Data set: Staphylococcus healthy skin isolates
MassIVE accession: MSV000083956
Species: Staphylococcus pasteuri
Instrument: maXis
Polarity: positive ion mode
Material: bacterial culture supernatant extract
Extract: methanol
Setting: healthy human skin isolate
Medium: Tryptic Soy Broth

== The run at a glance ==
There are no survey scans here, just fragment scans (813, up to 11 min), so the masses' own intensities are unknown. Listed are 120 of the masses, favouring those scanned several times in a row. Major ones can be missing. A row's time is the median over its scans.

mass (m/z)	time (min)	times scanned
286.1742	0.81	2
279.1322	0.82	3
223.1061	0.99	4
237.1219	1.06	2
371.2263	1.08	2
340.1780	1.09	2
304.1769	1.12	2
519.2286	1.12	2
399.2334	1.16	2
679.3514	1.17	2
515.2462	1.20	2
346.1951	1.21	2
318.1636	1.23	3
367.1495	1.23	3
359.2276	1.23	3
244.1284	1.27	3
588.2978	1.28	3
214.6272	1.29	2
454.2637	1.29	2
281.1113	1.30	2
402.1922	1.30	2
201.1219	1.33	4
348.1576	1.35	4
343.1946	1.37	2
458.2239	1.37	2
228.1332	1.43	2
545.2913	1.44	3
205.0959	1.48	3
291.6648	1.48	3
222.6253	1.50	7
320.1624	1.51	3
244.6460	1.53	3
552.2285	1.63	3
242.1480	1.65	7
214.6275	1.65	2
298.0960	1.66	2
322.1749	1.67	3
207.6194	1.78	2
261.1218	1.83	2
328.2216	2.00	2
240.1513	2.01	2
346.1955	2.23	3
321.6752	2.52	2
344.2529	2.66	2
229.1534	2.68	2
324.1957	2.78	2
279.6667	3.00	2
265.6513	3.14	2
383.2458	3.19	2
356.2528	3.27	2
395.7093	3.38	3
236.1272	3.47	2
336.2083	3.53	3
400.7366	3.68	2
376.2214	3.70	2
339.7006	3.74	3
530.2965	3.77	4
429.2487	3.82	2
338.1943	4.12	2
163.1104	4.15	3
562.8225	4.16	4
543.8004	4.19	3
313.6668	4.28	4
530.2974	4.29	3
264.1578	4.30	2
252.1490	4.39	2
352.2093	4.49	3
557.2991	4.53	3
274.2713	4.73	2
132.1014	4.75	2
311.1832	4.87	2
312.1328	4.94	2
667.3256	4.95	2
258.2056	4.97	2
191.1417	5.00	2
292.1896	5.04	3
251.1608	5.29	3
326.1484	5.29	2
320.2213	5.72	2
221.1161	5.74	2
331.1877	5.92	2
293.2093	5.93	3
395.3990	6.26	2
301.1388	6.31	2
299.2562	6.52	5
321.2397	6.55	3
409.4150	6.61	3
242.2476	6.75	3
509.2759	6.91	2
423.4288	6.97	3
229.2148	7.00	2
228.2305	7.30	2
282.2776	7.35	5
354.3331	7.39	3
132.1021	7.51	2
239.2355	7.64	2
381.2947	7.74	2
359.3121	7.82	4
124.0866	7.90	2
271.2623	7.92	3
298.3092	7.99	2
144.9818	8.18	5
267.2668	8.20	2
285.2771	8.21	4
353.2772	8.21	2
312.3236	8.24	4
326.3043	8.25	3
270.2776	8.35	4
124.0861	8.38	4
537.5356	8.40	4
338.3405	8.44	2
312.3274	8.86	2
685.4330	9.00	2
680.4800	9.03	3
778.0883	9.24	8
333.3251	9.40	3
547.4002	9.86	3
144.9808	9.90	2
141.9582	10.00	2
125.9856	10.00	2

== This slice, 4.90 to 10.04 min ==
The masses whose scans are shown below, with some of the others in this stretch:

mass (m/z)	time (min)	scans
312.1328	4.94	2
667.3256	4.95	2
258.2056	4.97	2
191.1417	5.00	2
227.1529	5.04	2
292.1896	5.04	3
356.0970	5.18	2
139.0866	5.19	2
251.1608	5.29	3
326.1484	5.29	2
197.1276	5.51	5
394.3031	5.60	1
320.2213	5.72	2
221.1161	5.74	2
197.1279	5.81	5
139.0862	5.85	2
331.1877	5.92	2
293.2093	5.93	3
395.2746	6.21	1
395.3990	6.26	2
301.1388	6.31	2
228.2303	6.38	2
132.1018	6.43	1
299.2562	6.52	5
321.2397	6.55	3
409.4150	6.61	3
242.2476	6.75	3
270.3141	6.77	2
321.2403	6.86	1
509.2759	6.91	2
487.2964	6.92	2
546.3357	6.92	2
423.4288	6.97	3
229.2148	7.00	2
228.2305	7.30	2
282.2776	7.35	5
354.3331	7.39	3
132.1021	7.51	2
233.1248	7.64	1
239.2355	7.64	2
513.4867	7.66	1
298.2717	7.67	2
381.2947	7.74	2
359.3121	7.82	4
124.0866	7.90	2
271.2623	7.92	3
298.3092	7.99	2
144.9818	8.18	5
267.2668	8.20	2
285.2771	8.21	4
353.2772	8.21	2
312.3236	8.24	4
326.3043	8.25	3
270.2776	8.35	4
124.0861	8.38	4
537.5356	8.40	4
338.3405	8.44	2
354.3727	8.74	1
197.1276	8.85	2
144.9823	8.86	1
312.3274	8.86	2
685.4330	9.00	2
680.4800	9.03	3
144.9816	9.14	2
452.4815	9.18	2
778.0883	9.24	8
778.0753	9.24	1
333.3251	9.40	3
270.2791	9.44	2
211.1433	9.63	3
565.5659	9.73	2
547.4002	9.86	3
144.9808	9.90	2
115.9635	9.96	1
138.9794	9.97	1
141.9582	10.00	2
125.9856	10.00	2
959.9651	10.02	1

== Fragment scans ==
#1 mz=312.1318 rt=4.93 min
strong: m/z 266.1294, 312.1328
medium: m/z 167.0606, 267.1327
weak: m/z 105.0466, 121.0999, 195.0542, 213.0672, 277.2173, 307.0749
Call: Likely formula C17H17N3O3 ([M+H]+, ion C17H18N3O3+). A better scan would help confirm this. Confidence 0.86.
Chance of each structure for C17H17N3O3 [M+H]+: CC(C)C(NC(=O)c1nccc2c1[nH]c1ccccc12)C(=O)O (in silico), p=0.07; CC(C)C(NC(=O)c1cc2c(cn1)[nH]c1ccccc12)C(=O)O, p=0.04; something else, p=0.89
Fragment ions: m/z 121.0999 C9H13+ loss of C8H5N3O3; m/z 167.0606 C11H7N2+ loss of C6H11NO3; m/z 195.0542 C12H7N2O+ loss of C5H11NO2; m/z 213.0672 C12H9N2O2+ loss of C5H9NO; m/z 266.1294 C16H16N3O+ loss of CH2O2; m/z 312.1328 precursor

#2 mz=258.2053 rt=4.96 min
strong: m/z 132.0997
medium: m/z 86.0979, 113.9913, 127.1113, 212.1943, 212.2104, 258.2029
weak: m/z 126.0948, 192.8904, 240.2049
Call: Ion formula C14H28NO3+; adduct and structure open. A better scan would help confirm this. Some main peaks are unassigned, so the spectrum may be mixed.

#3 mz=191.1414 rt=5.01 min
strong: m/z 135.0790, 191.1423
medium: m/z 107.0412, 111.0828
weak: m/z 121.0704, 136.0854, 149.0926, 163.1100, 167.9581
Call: Ion formula C13H19O+; adduct and structure open. A better scan would help confirm this.

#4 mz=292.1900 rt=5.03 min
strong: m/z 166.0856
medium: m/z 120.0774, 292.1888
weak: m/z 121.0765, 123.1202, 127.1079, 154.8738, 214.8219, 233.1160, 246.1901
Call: Tentatively Phe-C8:0, CCCCCCCC(=O)NC(Cc1ccccc1)C(=O)O (C17H25NO3, [M+H]+). Confidence 0.53. Likely class: Carboxylic acids and derivatives.
Chance of each structure for C17H25NO3 [M+H]+: Phe-C8:0, CCCCCCCC(=O)NC(Cc1ccccc1)C(=O)O, p=0.53; something else, p=0.47
Fragment ions: m/z 166.0856 C9H12NO2+ loss of C8H14O; m/z 233.1160 C14H17O3+ loss of C3H9N; m/z 292.1888 precursor

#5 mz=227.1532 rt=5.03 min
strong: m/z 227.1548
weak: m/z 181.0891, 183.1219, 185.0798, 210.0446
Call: Ion formula probably C15H19N2+.

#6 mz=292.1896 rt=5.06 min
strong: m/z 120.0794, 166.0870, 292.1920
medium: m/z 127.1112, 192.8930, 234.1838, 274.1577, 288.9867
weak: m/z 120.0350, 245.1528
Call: Tentatively Phe-C8:0, CCCCCCCC(=O)NC(Cc1ccccc1)C(=O)O (C17H25NO3, [M+H]+). Confidence 0.51. Likely class: Carboxylic acids and derivatives.
Chance of each structure for C17H25NO3 [M+H]+: Phe-C8:0, CCCCCCCC(=O)NC(Cc1ccccc1)C(=O)O, p=0.51; something else, p=0.49
Fragment ions: m/z 120.0794 C8H10N+ loss of C9H16O3; m/z 127.1112 C8H15O+ loss of C9H11NO2; m/z 166.0870 C9H12NO2+ loss of C8H14O; m/z 234.1838 C15H24NO+ loss of C2H2O2; m/z 245.1528 C16H21O2+ loss of CH5NO; m/z 292.1920 precursor

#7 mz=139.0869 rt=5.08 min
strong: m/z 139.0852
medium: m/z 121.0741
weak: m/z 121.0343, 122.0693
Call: Likely formula C7H10N2O ([M+H]+, ion C7H11N2O+). A better scan would help confirm this. Confidence 0.75.
Fragment ions: m/z 121.0741 C7H9N2+ loss of H2O; m/z 139.0852 precursor

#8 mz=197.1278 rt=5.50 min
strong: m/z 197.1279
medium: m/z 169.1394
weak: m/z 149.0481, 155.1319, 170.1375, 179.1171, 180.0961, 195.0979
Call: Ion formula probably C10H17N2O2+. A better scan would help confirm this.

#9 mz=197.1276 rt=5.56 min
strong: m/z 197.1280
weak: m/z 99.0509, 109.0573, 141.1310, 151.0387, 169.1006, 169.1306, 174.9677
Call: Ion formula probably C10H17N2O2+. A better scan would help confirm this.

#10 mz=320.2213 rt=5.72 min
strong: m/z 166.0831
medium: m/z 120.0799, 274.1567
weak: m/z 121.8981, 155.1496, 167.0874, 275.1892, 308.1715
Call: Ion formula C19H30NO3+; adduct and structure open. A better scan would help confirm this. Some main peaks are unassigned, so the spectrum may be mixed.

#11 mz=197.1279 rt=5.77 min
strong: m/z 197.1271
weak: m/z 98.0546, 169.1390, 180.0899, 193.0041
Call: Ion formula probably C10H17N2O2+. A better scan would help confirm this.

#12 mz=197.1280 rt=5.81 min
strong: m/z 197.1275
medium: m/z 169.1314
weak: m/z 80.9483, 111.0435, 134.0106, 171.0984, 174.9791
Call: Likely formula C10H16N2O2 ([M+H]+, ion C10H17N2O2+). A better scan would help confirm this. Confidence 0.72.
Fragment ions: m/z 111.0435 C6H7O2+ loss of C4H10N2; m/z 169.1314 C9H17N2O+ loss of CO; m/z 197.1275 precursor

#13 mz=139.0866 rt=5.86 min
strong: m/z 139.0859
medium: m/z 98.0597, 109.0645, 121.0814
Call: Ion formula C7H11N2O+; adduct and structure open. A better scan would help confirm this.

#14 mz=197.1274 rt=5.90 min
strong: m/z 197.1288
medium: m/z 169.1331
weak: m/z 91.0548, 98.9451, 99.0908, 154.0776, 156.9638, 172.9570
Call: Ion formula probably C10H17N2O2+. Confidence 0.51.
Fragment ions: m/z 91.0548 C7H7+ loss of C3H10N2O2; m/z 99.0908 C5H11N2+ loss of C5H6O2; m/z 169.1331 C9H17N2O+ loss of CO; m/z 197.1288 precursor

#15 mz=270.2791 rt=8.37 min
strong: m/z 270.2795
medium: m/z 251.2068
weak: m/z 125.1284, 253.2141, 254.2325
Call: Ion formula probably C17H36NO+. A better scan would help confirm this.

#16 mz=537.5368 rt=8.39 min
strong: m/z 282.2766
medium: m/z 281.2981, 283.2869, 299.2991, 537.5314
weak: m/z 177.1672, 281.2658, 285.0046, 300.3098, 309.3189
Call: Tentatively N-[2-(hexadecanoylamino)ethyl]hexadecanamide, CCCCCCCCCCCCCCCC(=O)NCCNC(=O)CCCCCCCCCCCCCCC or a related isomer (C34H68N2O2, [M+H]+). Confidence 0.63. Likely class: Fatty Acyls. A better scan would help confirm this.
Fragment ions: m/z 281.2981 C18H37N2+; m/z 282.2766 C18H36NO+; m/z 537.5314 precursor

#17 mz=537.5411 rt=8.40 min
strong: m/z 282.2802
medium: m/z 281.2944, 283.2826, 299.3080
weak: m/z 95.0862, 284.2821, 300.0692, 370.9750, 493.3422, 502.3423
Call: [M+H]+ of C34H68N2O2; probably N-[2-(hexadecanoylamino)ethyl]hexadecanamide, CCCCCCCCCCCCCCCC(=O)NCCNC(=O)CCCCCCCCCCCCCCC or a near isomer. Confidence 0.71. Likely class: Fatty Acyls.
Fragment ions: m/z 281.2944 C18H37N2+; m/z 282.2802 C18H36NO+; m/z 299.3080 C18H39N2O+

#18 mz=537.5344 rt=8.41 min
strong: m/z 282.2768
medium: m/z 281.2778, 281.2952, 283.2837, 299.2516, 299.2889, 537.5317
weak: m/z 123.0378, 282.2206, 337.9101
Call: Ion formula probably C34H69N2O2+. Confidence 0.59.
Chance of each structure for C34H68N2O2 [M+H]+: N-[2-(hexadecanoylamino)ethyl]hexadecanamide, CCCCCCCCCCCCCCCC(=O)NCCNC(=O)CCCCCCCCCCCCCCC, p=0.37; something else, p=0.63
Fragment ions: m/z 281.2952 C18H37N2+; m/z 282.2768 C18H36NO+; m/z 537.5317 precursor

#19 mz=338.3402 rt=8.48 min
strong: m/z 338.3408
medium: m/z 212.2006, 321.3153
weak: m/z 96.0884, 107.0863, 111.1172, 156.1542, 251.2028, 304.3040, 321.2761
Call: Likely formula C22H43NO ([M+H]+, ion C22H44NO+).

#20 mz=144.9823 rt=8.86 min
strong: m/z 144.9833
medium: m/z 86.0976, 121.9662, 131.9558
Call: Ion formula probably C5H2N2NaS+. A better scan would help confirm this.

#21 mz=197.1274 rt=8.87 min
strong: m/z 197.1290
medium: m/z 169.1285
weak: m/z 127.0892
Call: Ion formula C10H17N2O2+; adduct and structure open. A better scan would help confirm this.

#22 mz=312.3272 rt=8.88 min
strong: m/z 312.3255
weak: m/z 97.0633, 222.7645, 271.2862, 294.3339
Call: Ion formula probably C20H42NO+. A better scan would help confirm this. Confidence 0.74.
Fragment ions: m/z 97.0633 C6H9O+; m/z 312.3255 precursor

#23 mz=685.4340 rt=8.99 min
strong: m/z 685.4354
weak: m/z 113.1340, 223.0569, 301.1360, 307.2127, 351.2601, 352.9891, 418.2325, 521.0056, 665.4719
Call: Ion formula C42H63NaO4P+; adduct and structure open. This ion alone may not settle the call.

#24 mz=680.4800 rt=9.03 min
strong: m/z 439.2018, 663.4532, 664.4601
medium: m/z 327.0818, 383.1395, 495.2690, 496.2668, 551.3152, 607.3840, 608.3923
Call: Likely Tris(2,4-di-tert-butylphenyl)phosphate, CC(C)(C)c1ccc(OP(=O)(Oc2ccc(C(C)(C)C)cc2C(C)(C)C)Oc2ccc(C(C)(C)C)cc2C(C)(C)C)c(C(C)(C)C)c1 (C42H63O4P, [M+NH4]+). Confidence 0.75. Likely class: Organic phosphoric acids and derivatives. A better scan would help confirm this.
Chance of each structure for C42H63O4P [M+NH4]+: Tris(2,4-di-tert-butylphenyl)phosphate, CC(C)(C)c1ccc(OP(=O)(Oc2ccc(C(C)(C)C)cc2C(C)(C)C)Oc2ccc(C(C)(C)C)cc2C(C)(C)C)c(C(C)(C)C)c1, p=0.75; something else, p=0.25
Fragment ions: m/z 383.1395 C22H24O4P+; m/z 439.2018 C26H32O4P+; m/z 495.2690 C30H40O4P+ loss of C12H27N; m/z 607.3840 C38H56O4P+ loss of C4H11N; m/z 608.3923 C37H55NO4P+ loss of C5H12; m/z 663.4532 C42H64O4P+ loss of NH3

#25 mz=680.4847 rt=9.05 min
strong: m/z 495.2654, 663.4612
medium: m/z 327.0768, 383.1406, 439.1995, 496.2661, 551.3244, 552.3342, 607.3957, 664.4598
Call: Ion formula probably C42H67NO4P+. Confidence 0.86. Likely class: Organic phosphoric acids and derivatives.
Fragment ions: m/z 383.1406 C22H24O4P+; m/z 439.1995 C26H32O4P+; m/z 495.2654 C30H40O4P+ loss of C12H27N; m/z 551.3244 C34H48O4P+ loss of C8H19N; m/z 607.3957 C38H56O4P+ loss of C4H11N

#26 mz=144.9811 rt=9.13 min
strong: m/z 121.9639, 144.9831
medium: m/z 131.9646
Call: Reads as inorganic or metal-containing ion. Confidence 0.80.

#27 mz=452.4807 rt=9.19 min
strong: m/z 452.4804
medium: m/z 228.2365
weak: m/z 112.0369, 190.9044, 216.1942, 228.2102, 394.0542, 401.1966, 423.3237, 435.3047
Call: Ion formula probably C30H62NO+. A better scan would help confirm this.

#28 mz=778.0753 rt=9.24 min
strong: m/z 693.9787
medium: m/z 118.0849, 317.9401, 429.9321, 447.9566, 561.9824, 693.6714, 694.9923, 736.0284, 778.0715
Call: Mass differences fit C3H6 to 736.0284. Fragments with one fitting formula: 118.0849 C5H12NO2+.

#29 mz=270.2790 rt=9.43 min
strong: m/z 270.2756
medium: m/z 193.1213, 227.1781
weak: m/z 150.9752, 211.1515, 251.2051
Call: Ion formula probably C17H36NO+. A better scan would help confirm this.

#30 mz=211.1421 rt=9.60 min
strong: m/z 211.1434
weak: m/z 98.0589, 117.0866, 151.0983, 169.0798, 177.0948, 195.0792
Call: Ion formula probably C11H19N2O2+. A better scan would help confirm this.

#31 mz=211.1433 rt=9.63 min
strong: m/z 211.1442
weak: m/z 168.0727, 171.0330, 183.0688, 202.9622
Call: Ion formula probably C11H19N2O2+.

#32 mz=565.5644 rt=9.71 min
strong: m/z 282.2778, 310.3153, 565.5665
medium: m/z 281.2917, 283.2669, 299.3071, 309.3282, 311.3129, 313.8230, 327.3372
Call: Tentatively N-[2-(hexadecanoylamino)ethyl]octadecanamide, CCCCCCCCCCCCCCCCCC(=O)NCCNC(=O)CCCCCCCCCCCCCCC or a related isomer (C36H72N2O2, [M+H]+). Confidence 0.70.
Fragment ions: m/z 281.2917 C18H37N2+; m/z 282.2778 C18H36NO+; m/z 299.3071 C18H39N2O+; m/z 309.3282 C20H41N2+; m/z 327.3372 C20H43N2O+; m/z 565.5665 precursor

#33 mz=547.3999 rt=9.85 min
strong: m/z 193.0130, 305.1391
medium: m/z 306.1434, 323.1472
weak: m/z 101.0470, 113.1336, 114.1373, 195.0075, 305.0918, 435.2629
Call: Likely formula C33H54O6 ([M+H]+, ion C33H55O6+). Confidence 0.93. Likely class: Benzene and substituted derivatives.
Fragment ions: m/z 113.1336 C8H17+; m/z 193.0130 C9H5O5+; m/z 305.1391 C17H21O5+; m/z 323.1472 C17H23O6+

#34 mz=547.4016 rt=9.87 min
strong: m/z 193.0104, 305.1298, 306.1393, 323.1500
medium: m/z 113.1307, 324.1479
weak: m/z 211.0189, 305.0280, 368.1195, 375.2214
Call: Ion formula C33H55O6+; adduct and structure open. A better scan would help confirm this. Some main peaks are unassigned, so the spectrum may be mixed.

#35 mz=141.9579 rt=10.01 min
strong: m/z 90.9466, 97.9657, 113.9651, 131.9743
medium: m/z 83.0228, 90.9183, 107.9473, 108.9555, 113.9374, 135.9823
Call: Reads as inorganic or metal-containing ion. A better scan would help confirm this. Confidence 0.78.

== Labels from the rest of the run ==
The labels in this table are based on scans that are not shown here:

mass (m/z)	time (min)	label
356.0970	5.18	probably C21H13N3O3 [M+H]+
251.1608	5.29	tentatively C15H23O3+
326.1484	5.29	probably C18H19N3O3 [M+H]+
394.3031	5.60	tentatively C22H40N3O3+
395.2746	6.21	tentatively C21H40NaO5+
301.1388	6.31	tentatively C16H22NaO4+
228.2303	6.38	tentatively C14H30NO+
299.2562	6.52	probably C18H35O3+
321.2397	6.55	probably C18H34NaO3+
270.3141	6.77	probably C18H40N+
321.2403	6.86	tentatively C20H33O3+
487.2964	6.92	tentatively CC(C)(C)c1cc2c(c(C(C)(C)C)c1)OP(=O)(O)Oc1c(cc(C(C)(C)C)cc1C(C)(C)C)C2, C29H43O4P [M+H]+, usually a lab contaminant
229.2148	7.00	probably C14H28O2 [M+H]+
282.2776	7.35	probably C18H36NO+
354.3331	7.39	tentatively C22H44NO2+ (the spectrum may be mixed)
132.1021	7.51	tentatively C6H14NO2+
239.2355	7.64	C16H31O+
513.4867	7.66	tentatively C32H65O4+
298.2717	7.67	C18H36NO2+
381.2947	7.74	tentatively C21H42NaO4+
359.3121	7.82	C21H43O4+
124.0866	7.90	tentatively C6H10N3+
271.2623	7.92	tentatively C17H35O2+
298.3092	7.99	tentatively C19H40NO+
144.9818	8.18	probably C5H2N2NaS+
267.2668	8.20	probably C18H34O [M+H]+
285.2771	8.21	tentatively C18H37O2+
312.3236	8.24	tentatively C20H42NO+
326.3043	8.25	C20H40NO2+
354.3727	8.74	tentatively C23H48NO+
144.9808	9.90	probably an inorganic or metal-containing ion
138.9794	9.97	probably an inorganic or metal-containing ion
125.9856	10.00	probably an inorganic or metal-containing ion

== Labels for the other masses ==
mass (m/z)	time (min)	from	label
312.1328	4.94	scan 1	probably C17H17N3O3 [M+H]+
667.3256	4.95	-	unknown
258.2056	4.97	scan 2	probably C14H28NO3+ (the spectrum may be mixed)
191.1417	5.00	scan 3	probably C13H19O+
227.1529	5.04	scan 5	tentatively C15H19N2+
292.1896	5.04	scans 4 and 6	tentatively Phe-C8:0, C17H25NO3 [M+H]+
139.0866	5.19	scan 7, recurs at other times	probably C7H10N2O [M+H]+ (perhaps background, or a peak's tail)
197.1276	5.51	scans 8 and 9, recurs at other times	tentatively C10H17N2O2+ (perhaps background, or a peak's tail)
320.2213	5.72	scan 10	probably C19H30NO3+ (the spectrum may be mixed)
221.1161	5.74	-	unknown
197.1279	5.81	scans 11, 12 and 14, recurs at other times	probably C10H16N2O2 [M+H]+ (perhaps background, or a peak's tail)
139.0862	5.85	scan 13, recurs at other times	probably C7H11N2O+ (perhaps background, or a peak's tail)
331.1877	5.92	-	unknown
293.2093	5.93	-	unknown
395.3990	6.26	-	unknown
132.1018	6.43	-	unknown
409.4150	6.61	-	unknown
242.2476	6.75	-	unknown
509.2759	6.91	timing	probably [M+Na]+ of the molecule that gives 487.2964 (C29H43O4P), usually a lab contaminant
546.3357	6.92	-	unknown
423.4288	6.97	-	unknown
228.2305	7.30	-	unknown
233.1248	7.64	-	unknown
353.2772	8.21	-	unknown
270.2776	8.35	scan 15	tentatively C17H36NO+
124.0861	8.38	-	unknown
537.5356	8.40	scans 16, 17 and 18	likely N-[2-(hexadecanoylamino)ethyl]hexadecanamide or an isomer, C34H68N2O2 [M+H]+, usually a lab contaminant
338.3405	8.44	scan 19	probably C22H43NO [M+H]+
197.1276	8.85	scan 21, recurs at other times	probably C10H17N2O2+ (perhaps background, or a peak's tail)
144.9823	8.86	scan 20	tentatively C5H2N2NaS+
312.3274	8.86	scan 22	tentatively C20H42NO+
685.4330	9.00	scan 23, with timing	probably [M+Na]+ of the molecule that gives 680.4800 (likely Tris(2,4-di-tert-butylphenyl)phosphate), usually a lab contaminant
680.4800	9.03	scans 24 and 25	likely Tris(2,4-di-tert-butylphenyl)phosphate, C42H63O4P [M+NH4]+, usually a lab contaminant
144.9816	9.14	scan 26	probably an inorganic or metal-containing ion
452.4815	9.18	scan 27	tentatively C30H62NO+
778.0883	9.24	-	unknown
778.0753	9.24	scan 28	unknown
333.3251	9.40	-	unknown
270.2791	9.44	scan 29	tentatively C17H36NO+
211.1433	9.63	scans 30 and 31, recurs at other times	tentatively C11H19N2O2+ (perhaps background, or a peak's tail)
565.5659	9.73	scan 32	tentatively N-[2-(hexadecanoylamino)ethyl]octadecanamide or an isomer, C36H72N2O2 [M+H]+, usually a lab contaminant
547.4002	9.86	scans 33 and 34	probably C33H54O6 [M+H]+
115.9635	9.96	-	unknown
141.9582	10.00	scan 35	probably an inorganic or metal-containing ion
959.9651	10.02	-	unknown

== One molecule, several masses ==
- At 6.92 min, 2 masses probably come from one molecule, tentatively CC(C)(C)c1cc2c(c(C(C)(C)C)c1)OP(=O)(O)Oc1c(cc(C(C)(C)C)cc1C(C)(C)C)C2 (C29H43O4P), usually a lab contaminant: 487.2964 [M+H]+ and 509.2759 [M+Na]+.
- At 9.03 min, 2 masses probably come from one molecule, likely Tris(2,4-di-tert-butylphenyl)phosphate (C42H63O4P), usually a lab contaminant: 680.4800 [M+NH4]+ and 685.4330 [M+Na]+.